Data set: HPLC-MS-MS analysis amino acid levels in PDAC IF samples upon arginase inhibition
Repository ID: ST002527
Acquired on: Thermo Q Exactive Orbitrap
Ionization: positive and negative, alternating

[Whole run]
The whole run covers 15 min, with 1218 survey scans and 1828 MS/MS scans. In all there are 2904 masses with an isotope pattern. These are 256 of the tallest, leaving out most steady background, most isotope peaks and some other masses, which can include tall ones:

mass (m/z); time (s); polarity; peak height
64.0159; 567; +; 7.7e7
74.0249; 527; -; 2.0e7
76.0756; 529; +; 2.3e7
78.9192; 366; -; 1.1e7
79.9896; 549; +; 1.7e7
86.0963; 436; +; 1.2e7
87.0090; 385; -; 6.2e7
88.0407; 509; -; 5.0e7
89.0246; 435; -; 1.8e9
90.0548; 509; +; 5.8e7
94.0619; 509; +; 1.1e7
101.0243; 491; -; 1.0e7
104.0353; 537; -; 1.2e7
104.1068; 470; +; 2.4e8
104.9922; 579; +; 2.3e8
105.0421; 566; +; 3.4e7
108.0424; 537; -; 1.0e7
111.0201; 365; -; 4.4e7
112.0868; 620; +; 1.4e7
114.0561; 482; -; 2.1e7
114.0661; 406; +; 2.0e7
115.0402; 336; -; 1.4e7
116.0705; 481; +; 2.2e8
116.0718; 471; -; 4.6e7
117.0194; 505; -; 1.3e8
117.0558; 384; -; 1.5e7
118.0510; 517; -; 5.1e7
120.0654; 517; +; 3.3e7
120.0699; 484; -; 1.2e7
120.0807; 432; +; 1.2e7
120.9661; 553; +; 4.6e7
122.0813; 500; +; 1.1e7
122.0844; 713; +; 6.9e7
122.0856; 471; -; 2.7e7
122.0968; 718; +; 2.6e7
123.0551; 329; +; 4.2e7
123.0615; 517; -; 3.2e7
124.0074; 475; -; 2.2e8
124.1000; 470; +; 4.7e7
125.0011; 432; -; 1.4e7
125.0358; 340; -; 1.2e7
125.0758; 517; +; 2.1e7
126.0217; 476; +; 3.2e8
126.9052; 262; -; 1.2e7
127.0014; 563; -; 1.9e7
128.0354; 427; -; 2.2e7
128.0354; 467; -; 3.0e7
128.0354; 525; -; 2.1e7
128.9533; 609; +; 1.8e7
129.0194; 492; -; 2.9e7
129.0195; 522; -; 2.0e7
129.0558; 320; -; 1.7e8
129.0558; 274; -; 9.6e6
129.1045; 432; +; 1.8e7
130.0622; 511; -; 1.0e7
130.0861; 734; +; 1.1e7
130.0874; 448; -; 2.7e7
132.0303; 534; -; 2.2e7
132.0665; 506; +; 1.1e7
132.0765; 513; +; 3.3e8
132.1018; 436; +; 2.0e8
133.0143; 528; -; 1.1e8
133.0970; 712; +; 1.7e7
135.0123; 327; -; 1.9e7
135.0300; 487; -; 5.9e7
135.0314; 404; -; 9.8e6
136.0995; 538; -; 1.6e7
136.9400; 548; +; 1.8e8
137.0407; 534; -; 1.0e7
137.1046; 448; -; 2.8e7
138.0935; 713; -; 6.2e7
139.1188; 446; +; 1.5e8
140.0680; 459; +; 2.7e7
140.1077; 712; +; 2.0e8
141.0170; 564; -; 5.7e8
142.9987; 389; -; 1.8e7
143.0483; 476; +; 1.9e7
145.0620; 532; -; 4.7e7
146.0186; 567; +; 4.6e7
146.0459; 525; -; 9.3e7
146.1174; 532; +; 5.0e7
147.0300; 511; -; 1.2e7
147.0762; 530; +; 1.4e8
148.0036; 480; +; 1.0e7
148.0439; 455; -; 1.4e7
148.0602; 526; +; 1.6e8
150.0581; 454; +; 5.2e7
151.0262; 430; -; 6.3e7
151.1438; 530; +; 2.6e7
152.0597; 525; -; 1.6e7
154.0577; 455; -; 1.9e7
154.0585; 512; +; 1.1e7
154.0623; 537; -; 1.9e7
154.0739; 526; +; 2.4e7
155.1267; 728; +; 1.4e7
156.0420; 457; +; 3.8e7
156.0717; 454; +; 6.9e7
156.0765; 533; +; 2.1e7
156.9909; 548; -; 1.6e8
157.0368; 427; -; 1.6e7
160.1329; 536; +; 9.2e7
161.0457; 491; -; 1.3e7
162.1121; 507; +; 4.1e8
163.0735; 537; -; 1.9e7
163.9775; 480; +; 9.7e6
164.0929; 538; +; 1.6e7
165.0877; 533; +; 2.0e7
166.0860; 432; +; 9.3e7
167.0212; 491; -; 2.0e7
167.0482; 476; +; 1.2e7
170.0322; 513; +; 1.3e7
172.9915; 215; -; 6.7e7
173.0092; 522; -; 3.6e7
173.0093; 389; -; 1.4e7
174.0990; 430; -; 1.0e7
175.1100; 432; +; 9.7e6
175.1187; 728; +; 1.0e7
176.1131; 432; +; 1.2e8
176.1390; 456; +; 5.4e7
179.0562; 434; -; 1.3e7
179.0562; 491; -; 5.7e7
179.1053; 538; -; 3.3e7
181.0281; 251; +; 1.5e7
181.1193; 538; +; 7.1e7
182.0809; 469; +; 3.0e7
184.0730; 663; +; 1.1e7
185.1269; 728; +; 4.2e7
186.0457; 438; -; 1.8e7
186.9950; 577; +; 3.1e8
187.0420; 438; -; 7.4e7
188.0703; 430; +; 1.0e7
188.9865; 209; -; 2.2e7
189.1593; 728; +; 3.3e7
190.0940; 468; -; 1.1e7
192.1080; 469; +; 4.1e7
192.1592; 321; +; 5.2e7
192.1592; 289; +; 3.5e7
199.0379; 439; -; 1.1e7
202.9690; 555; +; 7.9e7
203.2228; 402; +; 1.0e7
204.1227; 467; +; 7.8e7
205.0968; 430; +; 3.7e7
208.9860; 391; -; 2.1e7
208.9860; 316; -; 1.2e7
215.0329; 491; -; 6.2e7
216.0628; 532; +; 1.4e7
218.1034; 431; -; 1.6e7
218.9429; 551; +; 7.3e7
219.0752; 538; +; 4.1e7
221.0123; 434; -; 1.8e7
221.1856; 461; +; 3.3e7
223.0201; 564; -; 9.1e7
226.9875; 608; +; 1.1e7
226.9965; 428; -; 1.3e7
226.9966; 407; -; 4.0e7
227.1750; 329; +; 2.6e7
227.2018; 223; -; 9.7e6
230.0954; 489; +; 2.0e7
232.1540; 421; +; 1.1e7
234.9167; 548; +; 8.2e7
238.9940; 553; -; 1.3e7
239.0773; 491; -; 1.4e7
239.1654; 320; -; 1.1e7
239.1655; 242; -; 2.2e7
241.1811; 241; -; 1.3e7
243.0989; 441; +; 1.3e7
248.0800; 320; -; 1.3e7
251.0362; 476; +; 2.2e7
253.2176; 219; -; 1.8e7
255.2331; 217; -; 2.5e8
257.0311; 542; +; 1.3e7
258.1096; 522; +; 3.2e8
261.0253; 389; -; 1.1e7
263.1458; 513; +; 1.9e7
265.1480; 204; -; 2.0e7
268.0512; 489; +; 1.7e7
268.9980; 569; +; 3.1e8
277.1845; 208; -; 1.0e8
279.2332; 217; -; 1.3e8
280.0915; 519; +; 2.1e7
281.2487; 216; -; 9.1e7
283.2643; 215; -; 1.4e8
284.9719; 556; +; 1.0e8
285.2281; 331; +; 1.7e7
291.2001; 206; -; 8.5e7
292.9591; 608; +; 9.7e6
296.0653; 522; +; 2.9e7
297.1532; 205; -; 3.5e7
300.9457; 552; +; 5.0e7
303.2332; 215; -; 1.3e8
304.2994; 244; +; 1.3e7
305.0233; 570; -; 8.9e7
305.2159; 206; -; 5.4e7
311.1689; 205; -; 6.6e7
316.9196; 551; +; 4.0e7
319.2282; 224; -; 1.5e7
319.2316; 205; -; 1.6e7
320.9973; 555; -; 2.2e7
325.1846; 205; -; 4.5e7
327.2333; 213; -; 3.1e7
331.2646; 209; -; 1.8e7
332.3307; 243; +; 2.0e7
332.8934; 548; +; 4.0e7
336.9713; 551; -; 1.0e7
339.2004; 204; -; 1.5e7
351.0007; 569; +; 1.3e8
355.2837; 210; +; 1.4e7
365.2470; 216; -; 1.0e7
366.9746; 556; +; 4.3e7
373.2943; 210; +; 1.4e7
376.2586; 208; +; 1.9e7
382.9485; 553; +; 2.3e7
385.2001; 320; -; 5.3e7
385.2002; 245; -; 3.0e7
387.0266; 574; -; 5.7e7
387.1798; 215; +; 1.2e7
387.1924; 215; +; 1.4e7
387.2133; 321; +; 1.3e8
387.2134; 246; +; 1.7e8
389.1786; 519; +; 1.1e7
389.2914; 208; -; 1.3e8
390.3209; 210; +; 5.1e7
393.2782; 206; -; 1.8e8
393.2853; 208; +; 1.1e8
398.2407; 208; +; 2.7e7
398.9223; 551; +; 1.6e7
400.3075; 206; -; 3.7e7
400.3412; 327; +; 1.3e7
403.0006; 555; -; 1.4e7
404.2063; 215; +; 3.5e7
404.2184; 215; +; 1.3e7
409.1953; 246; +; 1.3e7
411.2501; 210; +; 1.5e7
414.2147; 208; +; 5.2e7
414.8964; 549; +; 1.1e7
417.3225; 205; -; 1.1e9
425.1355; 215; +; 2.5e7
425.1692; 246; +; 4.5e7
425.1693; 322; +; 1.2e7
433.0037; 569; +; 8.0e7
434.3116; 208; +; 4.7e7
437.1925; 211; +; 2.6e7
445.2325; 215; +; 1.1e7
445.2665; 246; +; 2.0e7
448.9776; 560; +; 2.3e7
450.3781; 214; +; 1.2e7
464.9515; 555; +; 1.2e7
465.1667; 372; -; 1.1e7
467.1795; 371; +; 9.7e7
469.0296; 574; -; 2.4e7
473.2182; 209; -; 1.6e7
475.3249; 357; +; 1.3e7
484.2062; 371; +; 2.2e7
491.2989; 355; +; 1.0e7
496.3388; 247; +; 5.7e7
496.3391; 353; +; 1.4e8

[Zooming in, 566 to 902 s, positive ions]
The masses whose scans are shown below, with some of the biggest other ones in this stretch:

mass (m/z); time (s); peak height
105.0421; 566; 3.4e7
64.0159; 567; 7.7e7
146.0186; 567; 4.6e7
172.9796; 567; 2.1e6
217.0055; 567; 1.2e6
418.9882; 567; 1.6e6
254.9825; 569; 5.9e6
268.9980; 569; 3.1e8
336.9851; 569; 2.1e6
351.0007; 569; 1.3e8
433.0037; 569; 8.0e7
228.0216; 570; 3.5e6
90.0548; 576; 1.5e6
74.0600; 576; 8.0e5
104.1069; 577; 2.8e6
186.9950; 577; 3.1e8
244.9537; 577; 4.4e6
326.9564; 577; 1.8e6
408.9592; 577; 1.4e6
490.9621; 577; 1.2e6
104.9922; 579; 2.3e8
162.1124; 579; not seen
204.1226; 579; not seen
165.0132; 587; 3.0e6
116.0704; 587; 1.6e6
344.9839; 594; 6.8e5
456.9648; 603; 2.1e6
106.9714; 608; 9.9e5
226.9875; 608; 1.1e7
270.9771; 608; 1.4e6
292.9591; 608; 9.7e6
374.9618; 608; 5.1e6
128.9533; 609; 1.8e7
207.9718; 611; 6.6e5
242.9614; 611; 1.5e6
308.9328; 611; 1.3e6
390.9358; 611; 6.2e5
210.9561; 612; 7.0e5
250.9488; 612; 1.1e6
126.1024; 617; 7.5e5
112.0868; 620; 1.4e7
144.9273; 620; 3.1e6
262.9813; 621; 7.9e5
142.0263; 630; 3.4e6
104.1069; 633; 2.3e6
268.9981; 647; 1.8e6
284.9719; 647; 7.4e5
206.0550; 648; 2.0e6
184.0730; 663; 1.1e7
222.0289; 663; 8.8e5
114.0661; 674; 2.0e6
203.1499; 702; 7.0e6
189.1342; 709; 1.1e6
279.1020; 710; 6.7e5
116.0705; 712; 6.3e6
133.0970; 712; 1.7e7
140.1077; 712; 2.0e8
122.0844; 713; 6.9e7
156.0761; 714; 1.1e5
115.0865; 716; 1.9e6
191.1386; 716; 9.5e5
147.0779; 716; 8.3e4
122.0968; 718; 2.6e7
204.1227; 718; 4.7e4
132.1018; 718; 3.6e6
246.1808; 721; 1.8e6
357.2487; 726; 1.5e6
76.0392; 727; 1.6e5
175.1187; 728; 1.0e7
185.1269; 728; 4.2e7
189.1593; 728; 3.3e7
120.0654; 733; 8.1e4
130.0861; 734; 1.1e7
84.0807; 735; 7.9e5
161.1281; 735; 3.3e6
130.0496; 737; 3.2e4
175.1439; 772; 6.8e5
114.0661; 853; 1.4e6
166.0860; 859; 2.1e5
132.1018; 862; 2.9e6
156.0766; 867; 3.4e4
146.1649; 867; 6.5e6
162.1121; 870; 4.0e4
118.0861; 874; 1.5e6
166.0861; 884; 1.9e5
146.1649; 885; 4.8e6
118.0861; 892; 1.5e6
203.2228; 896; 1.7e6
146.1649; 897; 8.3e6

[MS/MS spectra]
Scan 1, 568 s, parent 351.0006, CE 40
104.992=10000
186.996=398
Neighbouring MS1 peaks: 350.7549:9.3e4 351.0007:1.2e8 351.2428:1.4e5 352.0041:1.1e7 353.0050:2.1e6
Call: Probably not a sample metabolite as such: salt cluster ion, C8H12O8Na5+. (p = 0.93)

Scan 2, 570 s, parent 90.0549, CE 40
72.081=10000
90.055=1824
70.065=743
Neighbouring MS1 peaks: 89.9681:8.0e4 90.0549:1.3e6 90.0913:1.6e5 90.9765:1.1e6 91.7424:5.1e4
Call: Composition C3H8NO2+; not identified further. Some main peaks are unassigned, so the spectrum may be mixed.

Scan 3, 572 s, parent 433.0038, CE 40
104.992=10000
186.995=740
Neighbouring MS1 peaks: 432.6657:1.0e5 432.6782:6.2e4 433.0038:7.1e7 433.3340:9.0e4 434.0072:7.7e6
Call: Probably not a sample metabolite as such: salt cluster ion, C10H15O10Na6+. (p = 0.87)

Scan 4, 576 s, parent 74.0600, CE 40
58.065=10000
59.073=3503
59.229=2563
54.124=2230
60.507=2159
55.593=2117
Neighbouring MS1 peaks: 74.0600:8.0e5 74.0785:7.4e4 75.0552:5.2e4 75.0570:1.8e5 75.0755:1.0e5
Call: Composition C3H8NO+; not identified further. Some main peaks are unassigned, so the spectrum may be mixed.

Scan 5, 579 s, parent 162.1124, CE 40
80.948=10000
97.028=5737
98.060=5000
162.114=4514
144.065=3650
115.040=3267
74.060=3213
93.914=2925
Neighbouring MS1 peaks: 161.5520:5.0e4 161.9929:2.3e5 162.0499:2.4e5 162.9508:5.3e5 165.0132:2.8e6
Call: Best ion formula, uncertain: C7H16NO3+. Some main peaks are unassigned, so the spectrum may be mixed.

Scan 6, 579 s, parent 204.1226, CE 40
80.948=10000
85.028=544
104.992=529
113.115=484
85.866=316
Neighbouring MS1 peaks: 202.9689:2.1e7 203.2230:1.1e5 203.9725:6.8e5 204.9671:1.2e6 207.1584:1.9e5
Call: Best ion formula, uncertain: C9H18NO4+. This spectrum alone may not be enough to confirm it. Some main peaks are unassigned, so the spectrum may be mixed.

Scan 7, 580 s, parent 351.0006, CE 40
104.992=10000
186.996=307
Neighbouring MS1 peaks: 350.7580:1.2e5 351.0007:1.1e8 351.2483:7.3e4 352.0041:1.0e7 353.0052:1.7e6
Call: Probably not a sample metabolite as such: salt cluster ion, C8H12O8Na5+. (p = 0.91)

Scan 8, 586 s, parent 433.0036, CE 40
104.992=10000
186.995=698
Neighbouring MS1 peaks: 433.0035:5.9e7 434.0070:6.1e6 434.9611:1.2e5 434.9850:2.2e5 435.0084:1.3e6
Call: Probably not a sample metabolite as such: salt cluster ion, C10H15O10Na6+. (p = 0.87)

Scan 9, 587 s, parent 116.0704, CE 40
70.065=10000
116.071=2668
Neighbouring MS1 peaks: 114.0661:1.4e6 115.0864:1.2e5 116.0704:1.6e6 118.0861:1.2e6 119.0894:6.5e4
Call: Composition C5H10NO2+; not identified further. This scan alone may not settle the call. (p = 0.98).
Peak assignments: 116.071 = C5H10NO2+ precursor; 70.065 = C4H8N+

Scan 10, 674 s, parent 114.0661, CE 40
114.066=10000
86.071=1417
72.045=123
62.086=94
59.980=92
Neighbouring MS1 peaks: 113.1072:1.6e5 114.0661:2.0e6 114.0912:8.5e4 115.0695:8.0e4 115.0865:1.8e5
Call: Composition C4H8N3O+; not identified further. Possibly formed in the source. (p = 0.99).
Peak assignments: 114.066 = C4H8N3O+ precursor; 86.071 = C3H8N3+; 72.045 = C3H6NO+

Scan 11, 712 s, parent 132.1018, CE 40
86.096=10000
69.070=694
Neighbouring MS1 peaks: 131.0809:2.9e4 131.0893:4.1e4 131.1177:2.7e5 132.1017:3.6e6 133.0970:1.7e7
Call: C6H14NO2+; most likely C6H13NO2 as [M+H]+. No structure assigned. (p = 0.83).
Peak assignments: 86.096 = C5H12N+; 69.070 = C5H9+

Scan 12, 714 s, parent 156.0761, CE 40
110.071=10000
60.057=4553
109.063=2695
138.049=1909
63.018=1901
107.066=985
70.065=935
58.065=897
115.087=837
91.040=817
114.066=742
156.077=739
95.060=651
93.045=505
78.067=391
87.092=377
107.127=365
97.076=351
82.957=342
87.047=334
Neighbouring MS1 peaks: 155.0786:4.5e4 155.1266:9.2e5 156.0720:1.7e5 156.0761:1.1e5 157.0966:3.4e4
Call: [M+H]+ of C6H9N3O2, probably histidine, NC(Cc1c[nH]cn1)C(=O)O. (p = 0.82) The spectrum may be mixed.
Peak assignments: 156.077 = C6H10N3O2+ precursor; 114.066 = C4H8N3O+; 110.071 = C5H8N3+ histidine immonium; 109.063 = C5H7N3+•; 95.060 = C5H7N2+; 93.045 = C5H5N2+; 70.065 = C4H8N+; 58.065 = C3H8N+
Candidates for C6H9N3O2 [M+H]+, with the chance of each: histidine, NC(Cc1c[nH]cn1)C(=O)O (0.82); none of these (0.18)

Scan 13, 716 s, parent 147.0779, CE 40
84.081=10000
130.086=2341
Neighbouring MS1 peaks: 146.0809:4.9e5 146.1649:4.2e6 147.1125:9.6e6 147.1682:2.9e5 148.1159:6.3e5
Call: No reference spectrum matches. No confident formula. Small ions: 84.081 C5H10N+. The spectrum may be mixed.

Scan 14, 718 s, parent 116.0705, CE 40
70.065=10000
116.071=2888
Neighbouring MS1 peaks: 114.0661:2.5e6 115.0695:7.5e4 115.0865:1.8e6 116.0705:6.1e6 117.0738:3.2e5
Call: [M+H]+ of C5H9NO2, probably Proline, O=C(O)C1CCCN1. (p = 0.77).
Peak assignments: 116.071 = C5H10NO2+ precursor; 70.065 = C4H8N+ pyrrolinium (proline/pyrrolidine immonium)
Candidates for C5H9NO2 [M+H]+, with the chance of each: Proline, O=C(O)C1CCCN1 (0.77); none of these (0.23)

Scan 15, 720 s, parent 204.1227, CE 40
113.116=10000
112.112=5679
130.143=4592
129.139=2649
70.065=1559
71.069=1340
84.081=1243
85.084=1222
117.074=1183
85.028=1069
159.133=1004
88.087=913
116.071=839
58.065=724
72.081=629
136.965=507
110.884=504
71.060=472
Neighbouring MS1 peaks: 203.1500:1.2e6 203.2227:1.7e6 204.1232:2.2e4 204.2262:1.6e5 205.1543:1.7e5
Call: Composition C9H18NO4+; not identified further. Some main peaks are unassigned, so the spectrum may be mixed. The spectrum may be mixed.

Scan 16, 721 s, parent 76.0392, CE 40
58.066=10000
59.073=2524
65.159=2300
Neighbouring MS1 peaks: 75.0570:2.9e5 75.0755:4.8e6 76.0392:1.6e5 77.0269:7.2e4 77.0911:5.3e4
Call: Composition C2H6NO2+; not identified further. Some main peaks are unassigned, so the spectrum may be mixed.

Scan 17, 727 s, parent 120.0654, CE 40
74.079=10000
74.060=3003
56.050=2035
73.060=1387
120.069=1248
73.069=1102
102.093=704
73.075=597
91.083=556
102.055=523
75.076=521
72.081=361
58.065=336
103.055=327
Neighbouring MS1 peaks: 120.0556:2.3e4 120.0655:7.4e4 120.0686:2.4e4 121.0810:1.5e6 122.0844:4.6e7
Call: Composition C4H10NO3+; not identified further. Some main peaks are unassigned, so the spectrum may be mixed. The spectrum may be mixed.

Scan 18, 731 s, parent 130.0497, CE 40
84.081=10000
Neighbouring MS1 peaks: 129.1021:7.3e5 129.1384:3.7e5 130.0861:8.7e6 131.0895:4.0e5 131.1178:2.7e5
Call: Best ion formula, uncertain: C5H8NO3+. Some main peaks are unassigned, so the spectrum may be mixed. The spectrum may be mixed.

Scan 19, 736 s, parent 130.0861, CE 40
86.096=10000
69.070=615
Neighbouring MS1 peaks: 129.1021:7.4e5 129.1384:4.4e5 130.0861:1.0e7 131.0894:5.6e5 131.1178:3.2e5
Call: Composition C6H12NO2+; not identified further. (p = 1.00).
Peak assignments: 86.096 = C5H12N+; 69.070 = C5H9+

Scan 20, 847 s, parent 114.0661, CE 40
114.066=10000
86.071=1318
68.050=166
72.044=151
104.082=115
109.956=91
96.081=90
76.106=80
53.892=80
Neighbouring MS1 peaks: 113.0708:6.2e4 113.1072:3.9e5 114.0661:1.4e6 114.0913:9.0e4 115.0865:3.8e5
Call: Composition C4H8N3O+; not identified further. Possibly formed in the source. (p = 1.00).
Peak assignments: 114.066 = C4H8N3O+ precursor; 86.071 = C3H8N3+; 72.044 = C3H6NO+

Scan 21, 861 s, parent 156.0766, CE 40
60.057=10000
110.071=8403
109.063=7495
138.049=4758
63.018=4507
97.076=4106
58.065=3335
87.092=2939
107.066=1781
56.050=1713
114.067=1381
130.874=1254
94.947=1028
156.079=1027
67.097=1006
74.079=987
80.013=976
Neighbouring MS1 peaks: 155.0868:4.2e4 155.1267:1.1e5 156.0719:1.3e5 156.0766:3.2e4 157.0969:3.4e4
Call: [M+H]+ of C6H9N3O2, probably histidine, NC(Cc1c[nH]cn1)C(=O)O. (p = 0.80) The spectrum may be mixed.
Peak assignments: 114.067 = C4H8N3O+; 110.071 = C5H8N3+ histidine immonium; 109.063 = C5H7N3+•; 97.076 = C5H9N2+; 80.013 = C4H2NO+; 58.065 = C3H8N+; 56.050 = C3H6N+
Candidates for C6H9N3O2 [M+H]+, with the chance of each: histidine, NC(Cc1c[nH]cn1)C(=O)O (0.80); none of these (0.20)

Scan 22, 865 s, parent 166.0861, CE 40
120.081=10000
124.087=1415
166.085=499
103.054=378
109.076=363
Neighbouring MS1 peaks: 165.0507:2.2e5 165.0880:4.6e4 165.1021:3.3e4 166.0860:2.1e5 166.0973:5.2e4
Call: [M+H]+ of C9H11NO2: Phenylalanine, NC(Cc1ccccc1)C(=O)O. (p = 0.93). Likely class: Carboxylic acids and derivatives.
Peak assignments: 166.085 = C9H12NO2+ precursor; 120.081 = C8H10N+ phenylalanine immonium
Candidates for C9H11NO2 [M+H]+, with the chance of each: Phenylalanine, NC(Cc1ccccc1)C(=O)O (0.93); none of these (0.07)

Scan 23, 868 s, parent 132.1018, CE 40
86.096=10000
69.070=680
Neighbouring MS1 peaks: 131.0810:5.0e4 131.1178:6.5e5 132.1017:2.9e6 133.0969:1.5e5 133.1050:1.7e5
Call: C6H14NO2+; most likely C6H13NO2 as [M+H]+. No structure assigned. (p = 0.99).
Peak assignments: 86.096 = C5H12N+; 69.070 = C5H9+
Candidates for C6H13NO2 [M+H]+, with the chance of each: Isoleucine, CCC(C)C(N)C(=O)O (0.45); Leucine, CC(C)CC(N)C(=O)O (0.12); Norleucine, CCCCC(N)C(=O)O (0.04); none of these (0.39)

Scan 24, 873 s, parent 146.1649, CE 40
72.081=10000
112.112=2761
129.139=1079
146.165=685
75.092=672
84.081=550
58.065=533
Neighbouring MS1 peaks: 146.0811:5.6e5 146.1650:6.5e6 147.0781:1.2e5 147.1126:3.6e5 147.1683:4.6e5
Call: Putatively spermidine (C7H19N3, [M+H]+): NCCCCNCCCN.
Peak assignments: 146.165 = C7H20N3+ precursor; 129.139 = C7H17N2+; 75.092 = C3H11N2+; 72.081 = C4H10N+ (*CCCCN); 58.065 = C3H8N+

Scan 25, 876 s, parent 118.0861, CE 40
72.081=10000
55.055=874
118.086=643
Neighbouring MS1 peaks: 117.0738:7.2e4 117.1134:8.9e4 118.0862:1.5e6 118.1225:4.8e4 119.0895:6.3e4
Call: Composition C5H12NO2+; not identified further. (p = 1.00).
Peak assignments: 118.086 = C5H12NO2+ precursor; 72.081 = C4H10N+; 55.055 = C4H7+

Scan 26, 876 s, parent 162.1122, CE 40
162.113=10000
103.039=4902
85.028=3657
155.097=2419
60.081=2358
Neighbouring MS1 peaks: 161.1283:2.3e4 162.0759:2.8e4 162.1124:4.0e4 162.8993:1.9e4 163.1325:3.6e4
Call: Composition C7H16NO3+; not identified further. (p = 1.00).
Peak assignments: 162.113 = C7H16NO3+ precursor; 103.039 = C4H7O3+; 85.028 = C4H5O2+; 60.081 = C3H10N+

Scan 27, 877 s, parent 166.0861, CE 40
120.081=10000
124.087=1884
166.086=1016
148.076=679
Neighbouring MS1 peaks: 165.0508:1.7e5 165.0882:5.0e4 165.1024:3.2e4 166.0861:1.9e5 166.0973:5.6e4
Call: Putatively Phenylalanine (C9H11NO2, [M+H]+): C(=O)(O)C(N)Cc1ccccc1.
Peak assignments: 166.086 = C9H12NO2+ precursor; 120.081 = C8H10N+

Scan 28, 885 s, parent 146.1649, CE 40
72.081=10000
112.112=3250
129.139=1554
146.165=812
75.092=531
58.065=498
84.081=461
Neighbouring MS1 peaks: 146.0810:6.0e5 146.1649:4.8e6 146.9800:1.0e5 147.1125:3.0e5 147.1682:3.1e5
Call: C7H19N3, seen as [M+H]+. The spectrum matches spermidine, NCCCCNCCCN (MSI level 2).
Peak assignments: 146.165 = C7H20N3+ precursor; 129.139 = C7H17N2+; 75.092 = C3H11N2+; 72.081 = C4H10N+ (*CCCCN); 58.065 = C3H8N+

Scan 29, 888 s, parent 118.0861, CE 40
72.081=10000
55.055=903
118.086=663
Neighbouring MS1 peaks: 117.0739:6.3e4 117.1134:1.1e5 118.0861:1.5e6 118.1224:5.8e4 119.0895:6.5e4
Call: Composition C5H12NO2+; not identified further. (p = 1.00).
Peak assignments: 118.086 = C5H12NO2+ precursor; 72.081 = C4H10N+; 55.055 = C4H7+

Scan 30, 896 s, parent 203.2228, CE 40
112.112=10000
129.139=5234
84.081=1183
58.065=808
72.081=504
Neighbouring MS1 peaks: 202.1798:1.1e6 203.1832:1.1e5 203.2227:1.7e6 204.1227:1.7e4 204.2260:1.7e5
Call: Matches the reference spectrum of Spermine. Formula C10H26N4, ion [M+H]+, structure NCCCNCCCCNCCCN.
Peak assignments: 129.139 = C7H17N2+ (*CCCCNCCCN); 84.081 = C5H10N+; 72.081 = C4H10N+; 58.065 = C3H8N+

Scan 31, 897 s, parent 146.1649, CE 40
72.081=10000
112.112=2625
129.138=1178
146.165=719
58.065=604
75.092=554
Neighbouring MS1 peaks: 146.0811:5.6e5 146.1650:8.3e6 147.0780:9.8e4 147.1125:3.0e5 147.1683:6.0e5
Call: [M+H]+ of spermidine (C7H19N3); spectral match. NCCCCNCCCN.
Peak assignments: 146.165 = C7H20N3+ precursor; 129.138 = C7H17N2+; 75.092 = C3H11N2+; 72.081 = C4H10N+ (*CCCCN); 58.065 = C3H8N+

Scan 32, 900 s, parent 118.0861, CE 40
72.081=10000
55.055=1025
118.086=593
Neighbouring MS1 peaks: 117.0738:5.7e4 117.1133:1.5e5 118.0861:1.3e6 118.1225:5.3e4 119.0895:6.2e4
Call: Composition C5H12NO2+; not identified further. (p = 1.00).
Peak assignments: 118.086 = C5H12NO2+ precursor; 72.081 = C4H10N+; 55.055 = C4H7+

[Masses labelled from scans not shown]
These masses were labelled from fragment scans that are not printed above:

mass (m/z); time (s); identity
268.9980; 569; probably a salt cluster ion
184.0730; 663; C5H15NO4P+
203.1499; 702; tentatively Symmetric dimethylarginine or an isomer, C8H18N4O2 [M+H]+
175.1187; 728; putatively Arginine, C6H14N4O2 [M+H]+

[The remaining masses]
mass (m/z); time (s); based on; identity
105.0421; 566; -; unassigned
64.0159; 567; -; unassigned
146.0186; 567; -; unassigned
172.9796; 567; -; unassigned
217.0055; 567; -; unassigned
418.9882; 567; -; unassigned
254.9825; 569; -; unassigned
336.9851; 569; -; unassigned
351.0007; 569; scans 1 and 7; probably a salt cluster ion
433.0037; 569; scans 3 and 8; probably a salt cluster ion
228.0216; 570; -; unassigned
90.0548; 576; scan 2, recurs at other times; probably C3H8NO2+ (the spectrum may be mixed) (perhaps background, or a peak's tail)
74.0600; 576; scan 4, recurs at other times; probably C3H8NO+ (the spectrum may be mixed) (perhaps background, or a peak's tail)
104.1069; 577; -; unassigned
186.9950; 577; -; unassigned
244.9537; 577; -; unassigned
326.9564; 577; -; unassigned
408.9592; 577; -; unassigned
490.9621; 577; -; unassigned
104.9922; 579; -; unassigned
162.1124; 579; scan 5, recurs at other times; tentatively C7H16NO3+ (the spectrum may be mixed) (not in the survey scan, so doubtful) (perhaps background, or a peak's tail)
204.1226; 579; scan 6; tentatively C9H18NO4+ (the spectrum may be mixed) (not in the survey scan, so doubtful)
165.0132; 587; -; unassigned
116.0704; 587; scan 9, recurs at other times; probably C5H10NO2+ (perhaps background, or a peak's tail)
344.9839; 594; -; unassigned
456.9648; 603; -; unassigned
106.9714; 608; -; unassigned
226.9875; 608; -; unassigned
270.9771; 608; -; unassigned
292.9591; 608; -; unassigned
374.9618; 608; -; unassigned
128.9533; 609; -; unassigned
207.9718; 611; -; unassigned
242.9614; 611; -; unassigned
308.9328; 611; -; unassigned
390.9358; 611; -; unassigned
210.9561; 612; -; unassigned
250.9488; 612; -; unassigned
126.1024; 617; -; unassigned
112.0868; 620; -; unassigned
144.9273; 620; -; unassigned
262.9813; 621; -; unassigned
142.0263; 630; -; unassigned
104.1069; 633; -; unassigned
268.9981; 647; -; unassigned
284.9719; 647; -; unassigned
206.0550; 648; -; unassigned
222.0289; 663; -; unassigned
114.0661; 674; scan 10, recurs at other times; C4H8N3O+ (perhaps background, or a peak's tail)
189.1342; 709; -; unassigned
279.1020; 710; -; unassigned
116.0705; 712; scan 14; likely Proline, C5H9NO2 [M+H]+
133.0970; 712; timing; probably [M+NH4]+ of the molecule that gives 116.0705 (likely Proline)
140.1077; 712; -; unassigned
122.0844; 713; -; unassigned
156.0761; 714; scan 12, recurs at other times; likely histidine, C6H9N3O2 [M+H]+ (the spectrum may be mixed) (perhaps background, or a peak's tail)
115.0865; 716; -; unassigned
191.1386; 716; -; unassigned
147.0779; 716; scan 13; unassigned
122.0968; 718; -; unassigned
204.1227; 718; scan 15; probably C9H18NO4+ (the spectrum may be mixed)
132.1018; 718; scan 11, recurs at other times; probably C6H13NO2 [M+H]+ (perhaps background, or a peak's tail)
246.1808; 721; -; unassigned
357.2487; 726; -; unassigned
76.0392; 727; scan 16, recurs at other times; probably C2H6NO2+ (the spectrum may be mixed) (perhaps background, or a peak's tail)
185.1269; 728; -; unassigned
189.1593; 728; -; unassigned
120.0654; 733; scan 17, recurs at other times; probably C4H10NO3+ (the spectrum may be mixed) (perhaps background, or a peak's tail)
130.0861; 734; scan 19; C6H12NO2+
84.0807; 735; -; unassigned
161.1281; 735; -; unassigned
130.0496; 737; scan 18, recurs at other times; tentatively C5H8NO3+ (the spectrum may be mixed) (perhaps background, or a peak's tail)
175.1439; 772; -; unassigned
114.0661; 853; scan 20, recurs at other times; C4H8N3O+ (perhaps background, or a peak's tail)
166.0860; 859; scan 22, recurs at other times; Phenylalanine, C9H11NO2 [M+H]+ (perhaps background, or a peak's tail)
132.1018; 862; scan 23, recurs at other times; probably C6H13NO2 [M+H]+ (perhaps background, or a peak's tail)
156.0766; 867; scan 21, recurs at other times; likely histidine, C6H9N3O2 [M+H]+ (the spectrum may be mixed) (perhaps background, or a peak's tail)
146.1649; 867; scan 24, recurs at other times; putatively spermidine, C7H19N3 [M+H]+ (perhaps background, or a peak's tail)
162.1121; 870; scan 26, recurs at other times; C7H16NO3+ (perhaps background, or a peak's tail)
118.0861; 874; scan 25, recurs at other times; C5H12NO2+ (perhaps background, or a peak's tail)
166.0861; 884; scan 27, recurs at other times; putatively Phenylalanine, C9H11NO2 [M+H]+ (perhaps background, or a peak's tail)
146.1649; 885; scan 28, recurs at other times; putatively spermidine, C7H19N3 [M+H]+ (perhaps background, or a peak's tail)
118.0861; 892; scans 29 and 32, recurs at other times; C5H12NO2+ (perhaps background, or a peak's tail)
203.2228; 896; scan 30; putatively Spermine, C10H26N4 [M+H]+
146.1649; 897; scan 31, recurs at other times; putatively spermidine, C7H19N3 [M+H]+ (perhaps background, or a peak's tail)

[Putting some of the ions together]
- At 712 s, 2 masses probably come from one molecule, likely Proline (C5H9NO2): 116.0705 [M+H]+ and 133.0970 [M+NH4]+.